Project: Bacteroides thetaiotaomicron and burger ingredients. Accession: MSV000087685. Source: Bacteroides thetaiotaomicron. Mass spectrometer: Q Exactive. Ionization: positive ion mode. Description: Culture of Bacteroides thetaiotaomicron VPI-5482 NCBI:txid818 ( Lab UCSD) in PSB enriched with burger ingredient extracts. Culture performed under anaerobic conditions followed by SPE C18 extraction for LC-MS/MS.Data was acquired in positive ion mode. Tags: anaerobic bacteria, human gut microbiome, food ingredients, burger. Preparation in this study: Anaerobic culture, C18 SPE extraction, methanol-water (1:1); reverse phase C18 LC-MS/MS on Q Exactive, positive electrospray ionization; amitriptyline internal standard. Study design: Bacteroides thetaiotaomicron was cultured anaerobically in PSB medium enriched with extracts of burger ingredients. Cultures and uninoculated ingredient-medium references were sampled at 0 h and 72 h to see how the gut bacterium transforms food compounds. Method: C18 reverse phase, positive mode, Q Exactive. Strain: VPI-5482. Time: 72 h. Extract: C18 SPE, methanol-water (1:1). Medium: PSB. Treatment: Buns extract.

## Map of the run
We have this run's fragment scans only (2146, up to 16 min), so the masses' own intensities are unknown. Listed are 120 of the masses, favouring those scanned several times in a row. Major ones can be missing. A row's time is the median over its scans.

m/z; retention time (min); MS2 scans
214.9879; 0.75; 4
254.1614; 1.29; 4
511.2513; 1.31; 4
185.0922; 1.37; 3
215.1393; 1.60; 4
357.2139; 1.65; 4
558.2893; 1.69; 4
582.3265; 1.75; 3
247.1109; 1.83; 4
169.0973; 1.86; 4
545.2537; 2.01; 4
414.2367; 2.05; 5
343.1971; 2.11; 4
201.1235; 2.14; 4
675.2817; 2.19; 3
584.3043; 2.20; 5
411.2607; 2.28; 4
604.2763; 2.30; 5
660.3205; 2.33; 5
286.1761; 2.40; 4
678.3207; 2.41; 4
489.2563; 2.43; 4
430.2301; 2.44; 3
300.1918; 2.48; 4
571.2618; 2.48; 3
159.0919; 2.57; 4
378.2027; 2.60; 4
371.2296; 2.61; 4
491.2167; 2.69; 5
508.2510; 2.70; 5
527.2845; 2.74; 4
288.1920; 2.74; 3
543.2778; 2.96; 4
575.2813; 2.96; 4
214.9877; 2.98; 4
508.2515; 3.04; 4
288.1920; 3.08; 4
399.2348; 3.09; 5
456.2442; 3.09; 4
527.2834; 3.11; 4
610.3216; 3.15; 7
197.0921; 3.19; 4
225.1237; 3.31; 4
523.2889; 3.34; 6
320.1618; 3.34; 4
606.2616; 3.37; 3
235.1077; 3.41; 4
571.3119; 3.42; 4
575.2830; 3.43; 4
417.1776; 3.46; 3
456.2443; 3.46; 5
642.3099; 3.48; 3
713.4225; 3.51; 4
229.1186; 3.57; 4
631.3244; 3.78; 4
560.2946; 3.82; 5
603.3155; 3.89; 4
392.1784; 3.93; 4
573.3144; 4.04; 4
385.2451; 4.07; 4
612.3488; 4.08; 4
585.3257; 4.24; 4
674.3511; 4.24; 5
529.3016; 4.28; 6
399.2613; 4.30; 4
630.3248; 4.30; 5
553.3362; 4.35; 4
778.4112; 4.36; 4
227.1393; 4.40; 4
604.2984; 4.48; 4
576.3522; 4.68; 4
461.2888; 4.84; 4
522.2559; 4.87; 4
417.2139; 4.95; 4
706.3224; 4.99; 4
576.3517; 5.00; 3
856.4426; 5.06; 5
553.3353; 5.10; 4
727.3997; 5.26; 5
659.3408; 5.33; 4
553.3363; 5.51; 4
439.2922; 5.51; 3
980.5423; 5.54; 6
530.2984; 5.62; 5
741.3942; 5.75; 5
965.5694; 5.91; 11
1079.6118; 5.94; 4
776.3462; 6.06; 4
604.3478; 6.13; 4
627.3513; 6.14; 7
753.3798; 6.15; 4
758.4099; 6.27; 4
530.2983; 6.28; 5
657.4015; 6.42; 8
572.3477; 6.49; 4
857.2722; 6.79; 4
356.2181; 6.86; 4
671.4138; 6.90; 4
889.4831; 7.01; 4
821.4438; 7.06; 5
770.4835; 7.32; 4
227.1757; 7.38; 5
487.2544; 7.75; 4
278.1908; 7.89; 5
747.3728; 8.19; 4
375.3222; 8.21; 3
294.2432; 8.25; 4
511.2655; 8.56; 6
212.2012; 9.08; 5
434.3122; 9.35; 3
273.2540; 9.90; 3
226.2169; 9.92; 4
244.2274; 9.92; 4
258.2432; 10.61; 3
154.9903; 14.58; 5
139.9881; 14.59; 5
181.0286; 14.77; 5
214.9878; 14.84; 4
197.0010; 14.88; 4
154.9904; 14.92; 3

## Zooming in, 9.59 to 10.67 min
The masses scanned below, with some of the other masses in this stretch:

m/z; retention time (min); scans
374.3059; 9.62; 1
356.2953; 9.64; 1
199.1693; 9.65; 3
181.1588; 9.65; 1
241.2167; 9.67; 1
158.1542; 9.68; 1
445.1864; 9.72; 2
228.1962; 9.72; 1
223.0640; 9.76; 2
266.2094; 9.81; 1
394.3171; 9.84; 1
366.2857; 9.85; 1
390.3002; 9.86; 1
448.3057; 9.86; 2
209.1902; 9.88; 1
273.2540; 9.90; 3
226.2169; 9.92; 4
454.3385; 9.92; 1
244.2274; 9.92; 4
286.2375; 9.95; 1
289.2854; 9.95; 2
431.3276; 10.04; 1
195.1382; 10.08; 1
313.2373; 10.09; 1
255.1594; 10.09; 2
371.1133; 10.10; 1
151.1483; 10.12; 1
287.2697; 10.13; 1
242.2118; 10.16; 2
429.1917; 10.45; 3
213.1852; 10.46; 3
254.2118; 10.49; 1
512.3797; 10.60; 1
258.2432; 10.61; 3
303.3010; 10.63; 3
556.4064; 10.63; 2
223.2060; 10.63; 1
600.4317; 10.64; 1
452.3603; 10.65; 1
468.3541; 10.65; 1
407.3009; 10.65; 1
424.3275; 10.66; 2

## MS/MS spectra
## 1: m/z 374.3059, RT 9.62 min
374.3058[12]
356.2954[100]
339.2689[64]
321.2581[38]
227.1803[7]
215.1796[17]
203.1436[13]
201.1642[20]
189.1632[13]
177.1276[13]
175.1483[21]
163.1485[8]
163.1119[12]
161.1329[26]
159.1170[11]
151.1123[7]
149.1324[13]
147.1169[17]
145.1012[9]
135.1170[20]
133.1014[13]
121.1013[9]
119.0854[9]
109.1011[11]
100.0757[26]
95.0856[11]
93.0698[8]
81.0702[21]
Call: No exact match. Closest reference: Hyodeoxycholic acid, CC(CCC(=O)O)C1CCC2C3CC(O)C4CC(O)CCC4(C)C3CCC12C ([M+H-H2O]+ 375.2894), shifted by -0.9840 (+HN -O). Ion formula C24H40NO2+. Treat the relationship as a lead only.
Peaks: 374.3058 precursor | 356.2954 C24H38NO+ | 339.2689 C24H35O+ | 321.2581 C24H33+ | 215.1796 C16H23+ | 203.1436 C14H19O+ | 201.1642 C15H21+ | 189.1632 C14H21+ | 177.1276 C12H17O+ | 175.1483 C13H19+ | 163.1485 C12H19+ | 161.1329 C12H17+ | 159.1170 C12H15+ | 149.1324 C11H17+ | 147.1169 C11H15+ | 145.1012 C11H13+ | 135.1170 C10H15+ | 133.1014 C10H13+ | 121.1013 C9H13+ | 119.0854 C9H11+ | 109.1011 C8H13+ | 95.0856 C7H11+ | 93.0698 C7H9+ | 81.0702 C6H9+

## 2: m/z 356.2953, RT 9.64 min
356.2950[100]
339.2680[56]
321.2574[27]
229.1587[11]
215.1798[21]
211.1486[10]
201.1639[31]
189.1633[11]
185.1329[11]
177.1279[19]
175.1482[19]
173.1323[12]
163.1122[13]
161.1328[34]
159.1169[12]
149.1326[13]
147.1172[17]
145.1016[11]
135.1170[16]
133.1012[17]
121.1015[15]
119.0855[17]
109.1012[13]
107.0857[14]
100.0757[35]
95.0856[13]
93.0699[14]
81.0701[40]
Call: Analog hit: Glycoursodeoxycholic acid | CC(CCC(=O)NCC(=O)O)C1CCC2C3C(O)CC4CC(O)CCC4(C)C3CCC12C | [M+H-2H2O]+ | delta -58.0055 | -C2H2O2. Ion formula C24H38NO+. The link is tentative.
Peaks: 356.2950 precursor | 339.2680 C24H35O+ | 321.2574 C24H33+ | 229.1587 C16H21O+ | 215.1798 C16H23+ | 211.1486 C16H19+ | 201.1639 C15H21+ | 189.1633 C14H21+ | 185.1329 C14H17+ | 177.1279 C12H17O+ | 175.1482 C13H19+ | 173.1323 C13H17+ | 163.1122 C11H15O+ | 161.1328 C12H17+ | 159.1169 C12H15+ | 149.1326 C11H17+ | 147.1172 C11H15+ | 145.1016 C11H13+ | 135.1170 C10H15+ | 133.1012 C10H13+ | 121.1015 C9H13+ | 119.0855 C9H11+ | 109.1012 C8H13+ | 107.0857 C8H11+ | 100.0757 C5H10NO+ | 95.0856 C7H11+ | 93.0699 C7H9+ | 81.0701 C6H9+

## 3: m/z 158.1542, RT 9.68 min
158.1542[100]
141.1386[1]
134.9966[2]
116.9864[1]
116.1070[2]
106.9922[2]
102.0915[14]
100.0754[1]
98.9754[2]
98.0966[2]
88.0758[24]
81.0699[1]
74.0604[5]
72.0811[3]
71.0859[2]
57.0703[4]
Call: The ion is C9H20NO+. (p = 1.00).
Peaks: 158.1542 precursor | 116.1070 C6H14NO+ | 102.0915 C5H12NO+ | 100.0754 C5H10NO+ | 98.0966 C6H12N+ | 88.0758 C4H10NO+ | 81.0699 C6H9+ | 74.0604 C3H8NO+ | 72.0811 C4H10N+ | 71.0859 C5H11+ | 57.0703 C4H9+

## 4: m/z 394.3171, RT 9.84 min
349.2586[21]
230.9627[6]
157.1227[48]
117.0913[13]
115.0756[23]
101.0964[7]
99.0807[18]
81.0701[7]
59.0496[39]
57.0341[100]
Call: Likely formula C20H40O6 ([M+NH4]+, ion C20H44NO6+). (p = 0.95). Likely class: Organooxygen compounds.
Peaks: 349.2586 C18H37O6+ | 157.1227 C9H17O2+ | 117.0913 C6H13O2+ | 115.0756 C6H11O2+ | 101.0964 C6H13O+ | 99.0807 C6H11O+ | 81.0701 C6H9+ | 59.0496 C3H7O+ | 57.0341 C3H5O+
Chance of each structure for C20H40O6 [M+NH4]+: C=CCOCC(C)OCC(C)OCC(C)OCC(C)OCC(C)OCC (in silico) (0.08) | C=CCOC(C)COC(C)COC(C)COC(C)COC(C)COCC (in silico) (0.04) | something else (0.88)

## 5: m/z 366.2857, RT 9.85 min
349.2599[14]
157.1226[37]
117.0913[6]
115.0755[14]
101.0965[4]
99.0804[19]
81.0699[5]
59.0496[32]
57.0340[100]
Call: Likely formula C18H36O6 ([M+NH4]+, ion C18H40NO6+). (p = 0.99).
Peaks: 349.2599 C18H37O6+ | 157.1226 C9H17O2+ | 117.0913 C6H13O2+ | 115.0755 C6H11O2+ | 101.0965 C6H13O+ | 99.0804 C6H11O+ | 81.0699 C6H9+ | 59.0496 C3H7O+ | 57.0340 C3H5O+
Chance of each structure for C18H36O6 [M+NH4]+: C=CCOCC(C)OCC(C)OCC(C)OCC(C)OCC(C)O (0.38) | C=CCOC(C)COC(C)COC(C)COC(C)COC(C)CO (0.17) | CC1COC(C)COC(C)COC(C)COC(C)COC(C)CO1 (0.16) | something else (0.29)

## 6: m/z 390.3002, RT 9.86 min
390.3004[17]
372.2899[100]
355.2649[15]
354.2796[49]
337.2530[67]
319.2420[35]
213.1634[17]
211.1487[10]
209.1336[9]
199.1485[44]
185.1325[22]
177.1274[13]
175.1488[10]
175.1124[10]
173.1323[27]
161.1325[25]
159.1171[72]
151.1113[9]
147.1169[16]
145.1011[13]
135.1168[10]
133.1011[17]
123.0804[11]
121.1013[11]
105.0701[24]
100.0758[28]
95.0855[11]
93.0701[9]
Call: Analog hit: 3a,7k-chenodeoxy-cholic-acid | CC(CCC(=O)O)C1CCC2C3C(=O)CC4CC(O)CCC4(C)C3CCC12C | [M+H]+ | delta -0.9840 | +HN -O. So [M+H]+ of C24H39NO3. The formula is firmer than the structure.
Peaks: 390.3004 precursor | 372.2899 C24H38NO2+ | 355.2649 C24H35O2+ | 354.2796 C24H36NO+ | 337.2530 C24H33O+ | 319.2420 C24H31+ | 213.1634 C16H21+ | 211.1487 C16H19+ | 209.1336 C16H17+ | 199.1485 C15H19+ | 185.1325 C14H17+ | 175.1488 C13H19+ | 173.1323 C13H17+ | 161.1325 C12H17+ | 159.1171 C12H15+ | 151.1113 C10H15O+ | 147.1169 C11H15+ | 145.1011 C11H13+ | 135.1168 C10H15+ | 133.1011 C10H13+ | 123.0804 C8H11O+ | 121.1013 C9H13+ | 105.0701 C8H9+ | 95.0855 C7H11+ | 93.0701 C7H9+

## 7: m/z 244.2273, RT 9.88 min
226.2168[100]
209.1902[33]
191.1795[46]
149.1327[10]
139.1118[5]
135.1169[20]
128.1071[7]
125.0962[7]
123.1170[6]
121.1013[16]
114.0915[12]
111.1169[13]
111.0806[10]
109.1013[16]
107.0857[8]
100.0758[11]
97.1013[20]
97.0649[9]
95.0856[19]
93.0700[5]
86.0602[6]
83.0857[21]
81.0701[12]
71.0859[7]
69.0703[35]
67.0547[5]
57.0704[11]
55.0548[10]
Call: The ion is C14H30NO2+. (p = 1.00).
Peaks: 226.2168 C14H28NO+ | 209.1902 C14H25O+ | 191.1795 C14H23+ | 149.1327 C11H17+ | 128.1071 C7H14NO+ | 125.0962 C8H13O+ | 123.1170 C9H15+ | 121.1013 C9H13+ | 114.0915 C6H12NO+ | 111.1169 C8H15+ | 111.0806 C7H11O+ | 109.1013 C8H13+ | 107.0857 C8H11+ | 100.0758 C5H10NO+ | 97.1013 C7H13+ | 97.0649 C6H9O+ | 95.0856 C7H11+ | 93.0700 C7H9+ | 86.0602 C4H8NO+ | 83.0857 C6H11+ | 81.0701 C6H9+ | 71.0859 C5H11+ | 69.0703 C5H9+ | 67.0547 C5H7+ | 57.0704 C4H9+ | 55.0548 C4H7+

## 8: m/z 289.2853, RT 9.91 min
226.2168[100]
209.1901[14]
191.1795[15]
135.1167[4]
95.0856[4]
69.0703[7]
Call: Tentative composition C16H37N2O2+. (p = 0.62).
Peaks: 226.2168 C14H28NO+ | 135.1167 C10H15+ | 95.0856 C7H11+ | 69.0703 C5H9+

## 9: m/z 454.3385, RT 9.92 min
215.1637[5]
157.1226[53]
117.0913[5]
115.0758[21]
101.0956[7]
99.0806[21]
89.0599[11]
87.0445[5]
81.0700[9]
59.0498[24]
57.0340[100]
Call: Likely formula C22H44O8 ([M+NH4]+, ion C22H48NO8+). (p = 0.92). Likely class: Organooxygen compounds.
Peaks: 215.1637 C12H23O3+ | 157.1226 C9H17O2+ | 117.0913 C6H13O2+ | 115.0758 C6H11O2+ | 101.0956 C6H13O+ | 99.0806 C6H11O+ | 89.0599 C4H9O2+ | 87.0445 C4H7O2+ | 81.0700 C6H9+ | 59.0498 C3H7O+ | 57.0340 C3H5O+

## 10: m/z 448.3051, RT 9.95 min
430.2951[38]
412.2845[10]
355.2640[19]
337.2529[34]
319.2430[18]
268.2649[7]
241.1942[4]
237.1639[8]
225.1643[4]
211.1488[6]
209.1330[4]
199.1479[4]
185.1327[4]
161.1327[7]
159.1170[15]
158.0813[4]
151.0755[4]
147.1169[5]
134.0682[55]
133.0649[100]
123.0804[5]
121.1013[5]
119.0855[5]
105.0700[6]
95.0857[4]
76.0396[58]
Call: Likely formula C26H41NO5 ([M+H]+, ion C26H42NO5+). (p = 0.82). Likely class: Steroids and steroid derivatives.
Peaks: 430.2951 C26H40NO4+ | 412.2845 C26H38NO3+ | 355.2640 C24H35O2+ | 337.2529 C24H33O+ | 319.2430 C24H31+ | 268.2649 C17H34NO+ | 237.1639 C18H21+ | 225.1643 C17H21+ | 211.1488 C16H19+ | 209.1330 C16H17+ | 199.1479 C15H19+ | 185.1327 C14H17+ | 161.1327 C12H17+ | 159.1170 C12H15+ | 158.0813 C7H12NO3+ | 151.0755 C9H11O2+ | 147.1169 C11H15+ | 133.0649 C9H9O+ | 123.0804 C8H11O+ | 121.1013 C9H13+ | 119.0855 C9H11+ | 105.0700 C8H9+ | 95.0857 C7H11+ | 76.0396 C2H6NO2+
Chance of each structure for C26H41NO5 [M+H]+: 7-oxo-glycolithocholate, CC(CCC(=O)NCC(=O)O)C1CCC2C3C(=O)CC4CC(O)CCC4(C)C3CCC12C (0.08) | CC(CCC(=O)NCC(=O)O)C1CCC2C3CC(=O)C4CC(O)CCC4(C)C3CCC12C (in silico) (0.03) | something else (0.89)

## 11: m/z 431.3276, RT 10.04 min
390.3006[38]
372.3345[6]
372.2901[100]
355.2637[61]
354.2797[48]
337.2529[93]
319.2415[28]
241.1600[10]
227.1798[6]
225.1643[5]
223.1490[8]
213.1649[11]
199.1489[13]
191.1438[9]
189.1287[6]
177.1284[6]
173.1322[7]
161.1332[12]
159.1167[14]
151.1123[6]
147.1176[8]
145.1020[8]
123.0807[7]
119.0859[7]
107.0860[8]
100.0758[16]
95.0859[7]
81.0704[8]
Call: Tentative composition C26H43N2O3+. (p = 0.85).
Peaks: 390.3006 C24H40NO3+ | 372.2901 C24H38NO2+ | 355.2637 C24H35O2+ | 354.2797 C24H36NO+ | 337.2529 C24H33O+ | 319.2415 C24H31+ | 227.1798 C17H23+ | 225.1643 C17H21+ | 223.1490 C17H19+ | 213.1649 C16H21+ | 199.1489 C15H19+ | 191.1438 C13H19O+ | 177.1284 C12H17O+ | 173.1322 C13H17+ | 161.1332 C12H17+ | 159.1167 C12H15+ | 151.1123 C10H15O+ | 147.1176 C11H15+ | 145.1020 C11H13+ | 123.0807 C8H11O+ | 119.0859 C9H11+ | 107.0860 C8H11+ | 100.0758 C5H10NO+ | 95.0859 C7H11+ | 81.0704 C6H9+

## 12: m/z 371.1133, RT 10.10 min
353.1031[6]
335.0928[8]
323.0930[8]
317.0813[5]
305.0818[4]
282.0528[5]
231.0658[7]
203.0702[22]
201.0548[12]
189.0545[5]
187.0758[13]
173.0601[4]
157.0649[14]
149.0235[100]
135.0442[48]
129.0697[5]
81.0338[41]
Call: Likely formula C20H18O7 ([M+H]+, ion C20H19O7+). (p = 0.93). Likely class: Furanoid lignans.
Peaks: 353.1031 C20H17O6+ | 335.0928 C20H15O5+ | 323.0930 C19H15O5+ | 317.0813 C20H13O4+ | 305.0818 C19H13O4+ | 231.0658 C13H11O4+ | 203.0702 C12H11O3+ | 201.0548 C12H9O3+ | 189.0545 C11H9O3+ | 187.0758 C12H11O2+ | 173.0601 C11H9O2+ | 157.0649 C11H9O+ | 149.0235 C8H5O3+ | 135.0442 C8H7O2+ | 129.0697 C10H9+ | 81.0338 C5H5O+
Chance of each structure for C20H18O7 [M+H]+: Sesaminone, O=C(c1ccc2c(c1)OCO2)C1COC(c2ccc3c(c2)OCO3)C1CO (0.15) | 4-Hydroxysesamin, OC1OC(c2ccc3c(c2)OCO3)C2COC(c3ccc4c(c3)OCO4)C12 (0.09) | paulownin, OC12COC(c3ccc4c(c3)OCO4)C1COC2c1ccc2c(c1)OCO2 (0.07) | OC1OCC2C(c3ccc4c(c3)OCO4)OC(c3ccc4c(c3)OCO4)C12 (0.03) | OC1(c2ccc3c(c2)OCO3)OCC2C(c3ccc4c(c3)OCO4)OCC21 (in silico) (0.03) | something else (0.63)

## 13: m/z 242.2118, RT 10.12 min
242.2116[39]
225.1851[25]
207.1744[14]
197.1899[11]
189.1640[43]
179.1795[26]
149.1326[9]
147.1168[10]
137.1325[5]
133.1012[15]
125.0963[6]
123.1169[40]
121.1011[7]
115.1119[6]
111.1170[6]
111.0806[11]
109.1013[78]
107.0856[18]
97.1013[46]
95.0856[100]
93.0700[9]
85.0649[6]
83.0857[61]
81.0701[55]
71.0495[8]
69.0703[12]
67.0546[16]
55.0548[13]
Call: The ion is C14H28NO2+. (p = 1.00).
Peaks: 242.2116 precursor | 225.1851 C14H25O2+ | 207.1744 C14H23O+ | 197.1899 C13H25O+ | 189.1640 C14H21+ | 179.1795 C13H23+ | 149.1326 C11H17+ | 147.1168 C11H15+ | 137.1325 C10H17+ | 133.1012 C10H13+ | 125.0963 C8H13O+ | 123.1169 C9H15+ | 121.1011 C9H13+ | 115.1119 C7H15O+ | 111.1170 C8H15+ | 111.0806 C7H11O+ | 109.1013 C8H13+ | 107.0856 C8H11+ | 97.1013 C7H13+ | 95.0856 C7H11+ | 93.0700 C7H9+ | 85.0649 C5H9O+ | 83.0857 C6H11+ | 81.0701 C6H9+ | 71.0495 C4H7O+ | 69.0703 C5H9+ | 67.0546 C5H7+ | 55.0548 C4H7+

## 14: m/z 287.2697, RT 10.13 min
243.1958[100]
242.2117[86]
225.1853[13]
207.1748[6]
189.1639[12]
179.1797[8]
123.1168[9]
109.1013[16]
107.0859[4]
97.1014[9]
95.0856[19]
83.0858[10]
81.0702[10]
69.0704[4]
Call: Losses from the precursor: C2H7N to 242.2117. Small ions: 123.1168 C9H15+, 109.1013 C8H13+, 97.1014 C7H13+, 95.0856 C7H11+, 83.0858 C6H11+, 81.0702 C6H9+.

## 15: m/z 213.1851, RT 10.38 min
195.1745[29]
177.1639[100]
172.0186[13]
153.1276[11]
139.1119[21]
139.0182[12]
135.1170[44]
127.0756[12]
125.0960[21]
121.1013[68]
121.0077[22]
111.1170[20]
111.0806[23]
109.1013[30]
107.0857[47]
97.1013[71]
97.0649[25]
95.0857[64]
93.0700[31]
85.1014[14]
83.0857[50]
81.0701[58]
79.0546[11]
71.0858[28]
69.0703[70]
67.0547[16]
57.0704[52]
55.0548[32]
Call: Losses from the precursor: H2O to 195.1745, 2 H2O to 177.1639. Small ions: 153.1276 C10H17O+, 139.1119 C9H15O+, 127.0756 C7H11O2+, 125.0960 C8H13O+, 111.1170 C8H15+, 111.0806 C7H11O+, 109.1013 C8H13+, 97.1013 C7H13+, 97.0649 C6H9O+, 95.0857 C7H11+, 85.1014 C6H13+, 83.0857 C6H11+, 81.0701 C6H9+, 71.0858 C5H11+, 69.0703 C5H9+, 67.0547 C5H7+, 57.0704 C4H9+, 55.0548 C4H7+.

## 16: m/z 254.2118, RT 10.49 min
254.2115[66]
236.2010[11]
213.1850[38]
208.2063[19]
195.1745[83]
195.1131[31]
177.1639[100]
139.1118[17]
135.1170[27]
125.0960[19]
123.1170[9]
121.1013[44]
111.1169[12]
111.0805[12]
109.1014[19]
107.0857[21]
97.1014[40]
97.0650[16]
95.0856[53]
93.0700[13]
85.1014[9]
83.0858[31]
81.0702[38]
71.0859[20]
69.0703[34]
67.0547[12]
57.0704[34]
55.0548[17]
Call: The ion is C15H28NO2+. (p = 0.99).
Peaks: 254.2115 precursor | 236.2010 C15H26NO+ | 213.1850 C13H25O2+ | 208.2063 C14H26N+ | 195.1745 C13H23O+ | 177.1639 C13H21+ | 139.1118 C9H15O+ | 135.1170 C10H15+ | 125.0960 C8H13O+ | 123.1170 C9H15+ | 121.1013 C9H13+ | 111.1169 C8H15+ | 111.0805 C7H11O+ | 109.1014 C8H13+ | 107.0857 C8H11+ | 97.1014 C7H13+ | 97.0650 C6H9O+ | 95.0856 C7H11+ | 93.0700 C7H9+ | 85.1014 C6H13+ | 83.0858 C6H11+ | 81.0702 C6H9+ | 71.0859 C5H11+ | 69.0703 C5H9+ | 67.0547 C5H7+ | 57.0704 C4H9+ | 55.0548 C4H7+

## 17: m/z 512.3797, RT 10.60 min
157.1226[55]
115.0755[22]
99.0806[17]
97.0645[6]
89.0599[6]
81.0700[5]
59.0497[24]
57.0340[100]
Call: Likely formula C25H50O9 ([M+NH4]+, ion C25H54NO9+). (p = 0.87). Likely class: Organooxygen compounds.
Peaks: 157.1226 C9H17O2+ | 115.0755 C6H11O2+ | 99.0806 C6H11O+ | 97.0645 C6H9O+ | 89.0599 C4H9O2+ | 81.0700 C6H9+ | 59.0497 C3H7O+ | 57.0340 C3H5O+

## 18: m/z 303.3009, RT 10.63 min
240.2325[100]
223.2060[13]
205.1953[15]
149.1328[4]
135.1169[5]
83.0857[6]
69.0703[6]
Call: Tentative composition C17H39N2O2+. (p = 0.50).
Peaks: 240.2325 C15H30NO+ | 149.1328 C11H17+ | 135.1169 C10H15+ | 83.0857 C6H11+ | 69.0703 C5H9+

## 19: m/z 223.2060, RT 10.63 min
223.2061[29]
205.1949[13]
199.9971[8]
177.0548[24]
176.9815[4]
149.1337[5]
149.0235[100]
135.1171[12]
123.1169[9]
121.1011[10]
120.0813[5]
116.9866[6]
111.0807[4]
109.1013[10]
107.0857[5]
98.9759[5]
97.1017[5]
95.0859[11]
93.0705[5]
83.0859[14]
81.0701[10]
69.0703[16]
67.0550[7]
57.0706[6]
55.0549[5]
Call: The ion is C15H27O+. Much of the strong signal is not assigned to this ion.

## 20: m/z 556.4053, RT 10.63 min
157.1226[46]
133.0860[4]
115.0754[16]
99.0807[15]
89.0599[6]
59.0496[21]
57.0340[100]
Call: Likely formula C27H54O10 ([M+NH4]+, ion C27H58NO10+). (p = 0.86).
Peaks: 157.1226 C9H17O2+ | 133.0860 C6H13O3+ | 115.0754 C6H11O2+ | 99.0807 C6H11O+ | 89.0599 C4H9O2+ | 59.0496 C3H7O+ | 57.0340 C3H5O+
Chance of each structure for C27H54O10 [M+NH4]+: C=CCOCC(C)OCC(C)OCC(C)OCC(C)OCC(C)OCC(C)OCCOCCOCCO (in silico) (0.16) | something else (0.84)

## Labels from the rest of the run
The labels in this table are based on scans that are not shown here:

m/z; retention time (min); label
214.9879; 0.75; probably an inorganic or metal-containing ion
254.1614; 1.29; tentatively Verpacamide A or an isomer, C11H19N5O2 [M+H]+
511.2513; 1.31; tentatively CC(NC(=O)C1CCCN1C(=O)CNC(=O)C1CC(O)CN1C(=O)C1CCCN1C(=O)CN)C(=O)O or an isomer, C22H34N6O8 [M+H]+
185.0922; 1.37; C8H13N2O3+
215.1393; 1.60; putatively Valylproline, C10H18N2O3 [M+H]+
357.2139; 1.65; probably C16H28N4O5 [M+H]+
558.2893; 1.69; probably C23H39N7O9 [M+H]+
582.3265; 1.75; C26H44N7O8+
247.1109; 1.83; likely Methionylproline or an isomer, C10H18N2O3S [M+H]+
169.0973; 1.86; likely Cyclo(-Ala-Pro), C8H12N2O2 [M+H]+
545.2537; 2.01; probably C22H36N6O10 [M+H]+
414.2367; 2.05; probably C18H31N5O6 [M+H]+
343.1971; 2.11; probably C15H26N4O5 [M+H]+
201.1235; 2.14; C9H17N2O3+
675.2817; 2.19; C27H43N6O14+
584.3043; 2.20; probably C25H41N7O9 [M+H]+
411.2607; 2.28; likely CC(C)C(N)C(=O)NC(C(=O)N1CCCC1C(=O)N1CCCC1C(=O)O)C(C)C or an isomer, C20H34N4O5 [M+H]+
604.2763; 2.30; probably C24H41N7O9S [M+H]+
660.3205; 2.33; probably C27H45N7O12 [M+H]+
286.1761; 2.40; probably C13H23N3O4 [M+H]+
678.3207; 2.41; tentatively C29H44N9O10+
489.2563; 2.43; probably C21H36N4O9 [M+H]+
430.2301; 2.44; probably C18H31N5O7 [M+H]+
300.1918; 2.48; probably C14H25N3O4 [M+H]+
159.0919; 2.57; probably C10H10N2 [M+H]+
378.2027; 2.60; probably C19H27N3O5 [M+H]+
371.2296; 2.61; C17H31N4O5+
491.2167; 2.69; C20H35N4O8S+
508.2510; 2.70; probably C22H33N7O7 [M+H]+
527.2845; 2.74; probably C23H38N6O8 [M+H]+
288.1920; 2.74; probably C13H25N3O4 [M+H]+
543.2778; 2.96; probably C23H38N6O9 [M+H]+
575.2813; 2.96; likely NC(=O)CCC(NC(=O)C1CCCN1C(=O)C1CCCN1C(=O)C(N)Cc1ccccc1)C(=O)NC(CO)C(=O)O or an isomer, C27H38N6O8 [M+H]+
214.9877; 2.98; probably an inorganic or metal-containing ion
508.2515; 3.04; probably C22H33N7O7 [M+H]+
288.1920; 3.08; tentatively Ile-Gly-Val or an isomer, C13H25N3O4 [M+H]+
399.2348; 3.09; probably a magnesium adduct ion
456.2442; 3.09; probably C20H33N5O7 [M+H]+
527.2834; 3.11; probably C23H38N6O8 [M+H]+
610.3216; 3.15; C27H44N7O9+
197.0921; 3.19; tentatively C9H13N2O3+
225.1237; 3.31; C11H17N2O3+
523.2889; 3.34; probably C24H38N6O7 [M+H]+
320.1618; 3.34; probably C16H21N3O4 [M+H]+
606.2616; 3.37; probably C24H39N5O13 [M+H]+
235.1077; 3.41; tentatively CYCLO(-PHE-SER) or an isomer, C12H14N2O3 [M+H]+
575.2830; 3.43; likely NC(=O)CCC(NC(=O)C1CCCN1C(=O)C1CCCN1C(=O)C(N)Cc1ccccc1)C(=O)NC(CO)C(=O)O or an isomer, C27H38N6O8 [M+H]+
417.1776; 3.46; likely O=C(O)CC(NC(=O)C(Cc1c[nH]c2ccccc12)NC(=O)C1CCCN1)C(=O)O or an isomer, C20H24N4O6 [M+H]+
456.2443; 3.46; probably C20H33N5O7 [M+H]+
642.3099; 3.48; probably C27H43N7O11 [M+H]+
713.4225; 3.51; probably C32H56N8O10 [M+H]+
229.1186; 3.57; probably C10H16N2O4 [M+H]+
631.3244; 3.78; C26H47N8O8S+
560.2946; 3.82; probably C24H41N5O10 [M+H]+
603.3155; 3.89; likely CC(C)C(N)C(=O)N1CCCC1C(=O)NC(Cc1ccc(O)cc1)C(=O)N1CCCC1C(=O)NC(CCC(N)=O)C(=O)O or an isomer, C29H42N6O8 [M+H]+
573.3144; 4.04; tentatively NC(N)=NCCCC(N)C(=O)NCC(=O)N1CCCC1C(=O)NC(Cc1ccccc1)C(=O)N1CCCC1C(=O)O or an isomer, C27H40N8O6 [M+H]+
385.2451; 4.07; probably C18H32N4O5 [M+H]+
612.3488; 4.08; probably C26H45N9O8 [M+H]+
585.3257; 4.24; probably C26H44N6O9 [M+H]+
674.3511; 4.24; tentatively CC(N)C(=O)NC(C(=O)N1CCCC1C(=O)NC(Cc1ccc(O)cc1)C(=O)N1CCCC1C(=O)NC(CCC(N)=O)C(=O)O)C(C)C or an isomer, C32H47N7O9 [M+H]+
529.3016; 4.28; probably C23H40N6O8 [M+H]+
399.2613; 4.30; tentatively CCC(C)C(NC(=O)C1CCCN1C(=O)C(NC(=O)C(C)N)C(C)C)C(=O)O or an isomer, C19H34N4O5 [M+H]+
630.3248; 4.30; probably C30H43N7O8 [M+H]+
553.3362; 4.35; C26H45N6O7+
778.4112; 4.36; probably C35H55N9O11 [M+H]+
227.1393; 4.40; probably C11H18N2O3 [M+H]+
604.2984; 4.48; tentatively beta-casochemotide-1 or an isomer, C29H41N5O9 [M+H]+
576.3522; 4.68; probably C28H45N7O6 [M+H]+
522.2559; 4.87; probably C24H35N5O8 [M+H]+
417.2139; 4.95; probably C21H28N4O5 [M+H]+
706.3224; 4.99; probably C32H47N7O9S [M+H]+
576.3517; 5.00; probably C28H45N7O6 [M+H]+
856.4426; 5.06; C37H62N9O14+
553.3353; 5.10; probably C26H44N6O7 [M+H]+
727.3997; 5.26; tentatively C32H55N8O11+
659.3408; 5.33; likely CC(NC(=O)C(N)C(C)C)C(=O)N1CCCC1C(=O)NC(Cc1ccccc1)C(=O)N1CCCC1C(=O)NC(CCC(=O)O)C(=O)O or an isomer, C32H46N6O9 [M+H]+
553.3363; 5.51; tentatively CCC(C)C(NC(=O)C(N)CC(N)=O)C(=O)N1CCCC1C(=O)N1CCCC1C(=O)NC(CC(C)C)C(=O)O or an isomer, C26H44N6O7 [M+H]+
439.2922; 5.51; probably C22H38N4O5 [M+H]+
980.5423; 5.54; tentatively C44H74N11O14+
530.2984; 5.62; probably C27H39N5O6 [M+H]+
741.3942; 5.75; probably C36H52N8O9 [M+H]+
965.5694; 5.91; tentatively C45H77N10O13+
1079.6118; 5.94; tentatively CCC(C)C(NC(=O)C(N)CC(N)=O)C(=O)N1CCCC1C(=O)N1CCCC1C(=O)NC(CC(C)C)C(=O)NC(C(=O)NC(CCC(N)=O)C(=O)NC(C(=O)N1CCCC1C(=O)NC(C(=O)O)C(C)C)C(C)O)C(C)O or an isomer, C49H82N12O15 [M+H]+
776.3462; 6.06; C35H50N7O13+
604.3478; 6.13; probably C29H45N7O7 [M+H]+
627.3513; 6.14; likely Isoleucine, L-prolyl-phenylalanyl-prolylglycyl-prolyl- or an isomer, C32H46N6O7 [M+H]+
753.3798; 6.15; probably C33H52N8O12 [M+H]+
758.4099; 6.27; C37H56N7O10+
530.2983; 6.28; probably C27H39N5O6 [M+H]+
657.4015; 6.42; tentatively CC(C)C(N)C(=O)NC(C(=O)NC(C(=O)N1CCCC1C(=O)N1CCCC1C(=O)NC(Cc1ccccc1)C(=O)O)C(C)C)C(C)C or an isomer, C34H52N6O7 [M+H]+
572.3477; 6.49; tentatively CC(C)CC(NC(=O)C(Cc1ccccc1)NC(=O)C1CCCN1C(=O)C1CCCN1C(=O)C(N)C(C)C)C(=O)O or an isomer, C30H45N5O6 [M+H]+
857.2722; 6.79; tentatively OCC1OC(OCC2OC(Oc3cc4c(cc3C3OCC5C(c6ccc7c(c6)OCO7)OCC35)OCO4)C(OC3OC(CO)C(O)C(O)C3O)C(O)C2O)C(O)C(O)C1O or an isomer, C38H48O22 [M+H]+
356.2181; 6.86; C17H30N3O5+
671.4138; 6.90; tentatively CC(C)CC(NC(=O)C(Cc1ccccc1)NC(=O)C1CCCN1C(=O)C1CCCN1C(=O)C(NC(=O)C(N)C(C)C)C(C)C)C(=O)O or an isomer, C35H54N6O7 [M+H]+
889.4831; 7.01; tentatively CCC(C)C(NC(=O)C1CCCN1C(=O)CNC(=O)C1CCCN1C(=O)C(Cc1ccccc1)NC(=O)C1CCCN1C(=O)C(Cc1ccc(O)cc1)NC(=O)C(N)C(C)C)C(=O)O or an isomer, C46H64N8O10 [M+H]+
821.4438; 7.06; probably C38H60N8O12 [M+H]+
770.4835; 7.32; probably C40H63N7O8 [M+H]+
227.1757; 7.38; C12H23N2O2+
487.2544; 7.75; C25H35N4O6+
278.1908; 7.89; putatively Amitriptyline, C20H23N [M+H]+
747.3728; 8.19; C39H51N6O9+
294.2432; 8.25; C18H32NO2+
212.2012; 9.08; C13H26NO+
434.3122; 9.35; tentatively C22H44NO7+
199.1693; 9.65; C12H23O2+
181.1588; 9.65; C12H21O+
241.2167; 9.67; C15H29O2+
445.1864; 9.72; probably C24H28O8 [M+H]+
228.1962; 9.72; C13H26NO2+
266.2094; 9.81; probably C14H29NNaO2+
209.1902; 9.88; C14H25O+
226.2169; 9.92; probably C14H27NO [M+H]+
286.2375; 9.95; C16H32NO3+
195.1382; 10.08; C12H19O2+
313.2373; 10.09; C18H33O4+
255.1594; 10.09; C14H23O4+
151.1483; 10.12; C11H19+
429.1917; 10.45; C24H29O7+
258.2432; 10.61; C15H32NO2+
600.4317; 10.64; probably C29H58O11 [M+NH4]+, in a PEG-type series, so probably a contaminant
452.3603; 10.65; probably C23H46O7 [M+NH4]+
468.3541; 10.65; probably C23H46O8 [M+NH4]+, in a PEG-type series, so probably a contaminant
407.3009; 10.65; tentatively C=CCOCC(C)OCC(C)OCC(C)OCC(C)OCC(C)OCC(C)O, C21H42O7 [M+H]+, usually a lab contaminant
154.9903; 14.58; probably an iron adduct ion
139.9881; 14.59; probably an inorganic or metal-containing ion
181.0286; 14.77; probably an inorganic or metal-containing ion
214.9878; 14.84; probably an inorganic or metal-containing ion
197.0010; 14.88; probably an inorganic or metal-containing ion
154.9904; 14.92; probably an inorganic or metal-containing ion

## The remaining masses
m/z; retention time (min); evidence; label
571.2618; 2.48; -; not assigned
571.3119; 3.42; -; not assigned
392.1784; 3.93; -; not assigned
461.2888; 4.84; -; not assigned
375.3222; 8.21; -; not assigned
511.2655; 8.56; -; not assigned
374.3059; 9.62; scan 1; C24H40NO2+
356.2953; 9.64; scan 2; C24H38NO+
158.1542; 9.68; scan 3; C9H20NO+
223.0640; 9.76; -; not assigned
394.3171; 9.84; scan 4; probably C20H40O6 [M+NH4]+
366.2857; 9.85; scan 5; probably C18H36O6 [M+NH4]+
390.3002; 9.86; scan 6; probably C24H39NO3 [M+H]+
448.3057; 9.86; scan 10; probably C26H41NO5 [M+H]+
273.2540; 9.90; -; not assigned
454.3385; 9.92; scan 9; probably C22H44O8 [M+NH4]+
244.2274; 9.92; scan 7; C14H30NO2+
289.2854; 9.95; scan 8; tentatively C16H37N2O2+
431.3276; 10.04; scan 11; tentatively C26H43N2O3+
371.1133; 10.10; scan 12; probably C20H18O7 [M+H]+
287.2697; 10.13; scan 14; not assigned
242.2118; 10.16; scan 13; C14H28NO2+
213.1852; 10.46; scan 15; not assigned
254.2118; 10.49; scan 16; C15H28NO2+
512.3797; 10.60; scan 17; probably C25H50O9 [M+NH4]+, in a PEG-type series, so probably a contaminant
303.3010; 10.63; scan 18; tentatively C17H39N2O2+
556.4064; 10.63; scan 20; probably C27H54O10 [M+NH4]+, in a PEG-type series, so probably a contaminant
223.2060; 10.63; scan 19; probably C15H27O+ (the spectrum may be mixed)
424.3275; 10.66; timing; probably [M+NH4]+ of the molecule that gives 407.3009 (tentatively C=CCOCC(C)OCC(C)OCC(C)OCC(C)OCC(C)OCC(C)O), usually a lab contaminant

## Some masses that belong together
- At 10.65 min, 2 masses probably come from one molecule, tentatively C=CCOCC(C)OCC(C)OCC(C)OCC(C)OCC(C)OCC(C)O (C21H42O7), usually a lab contaminant: 407.3009 [M+H]+ and 424.3275 [M+NH4]+.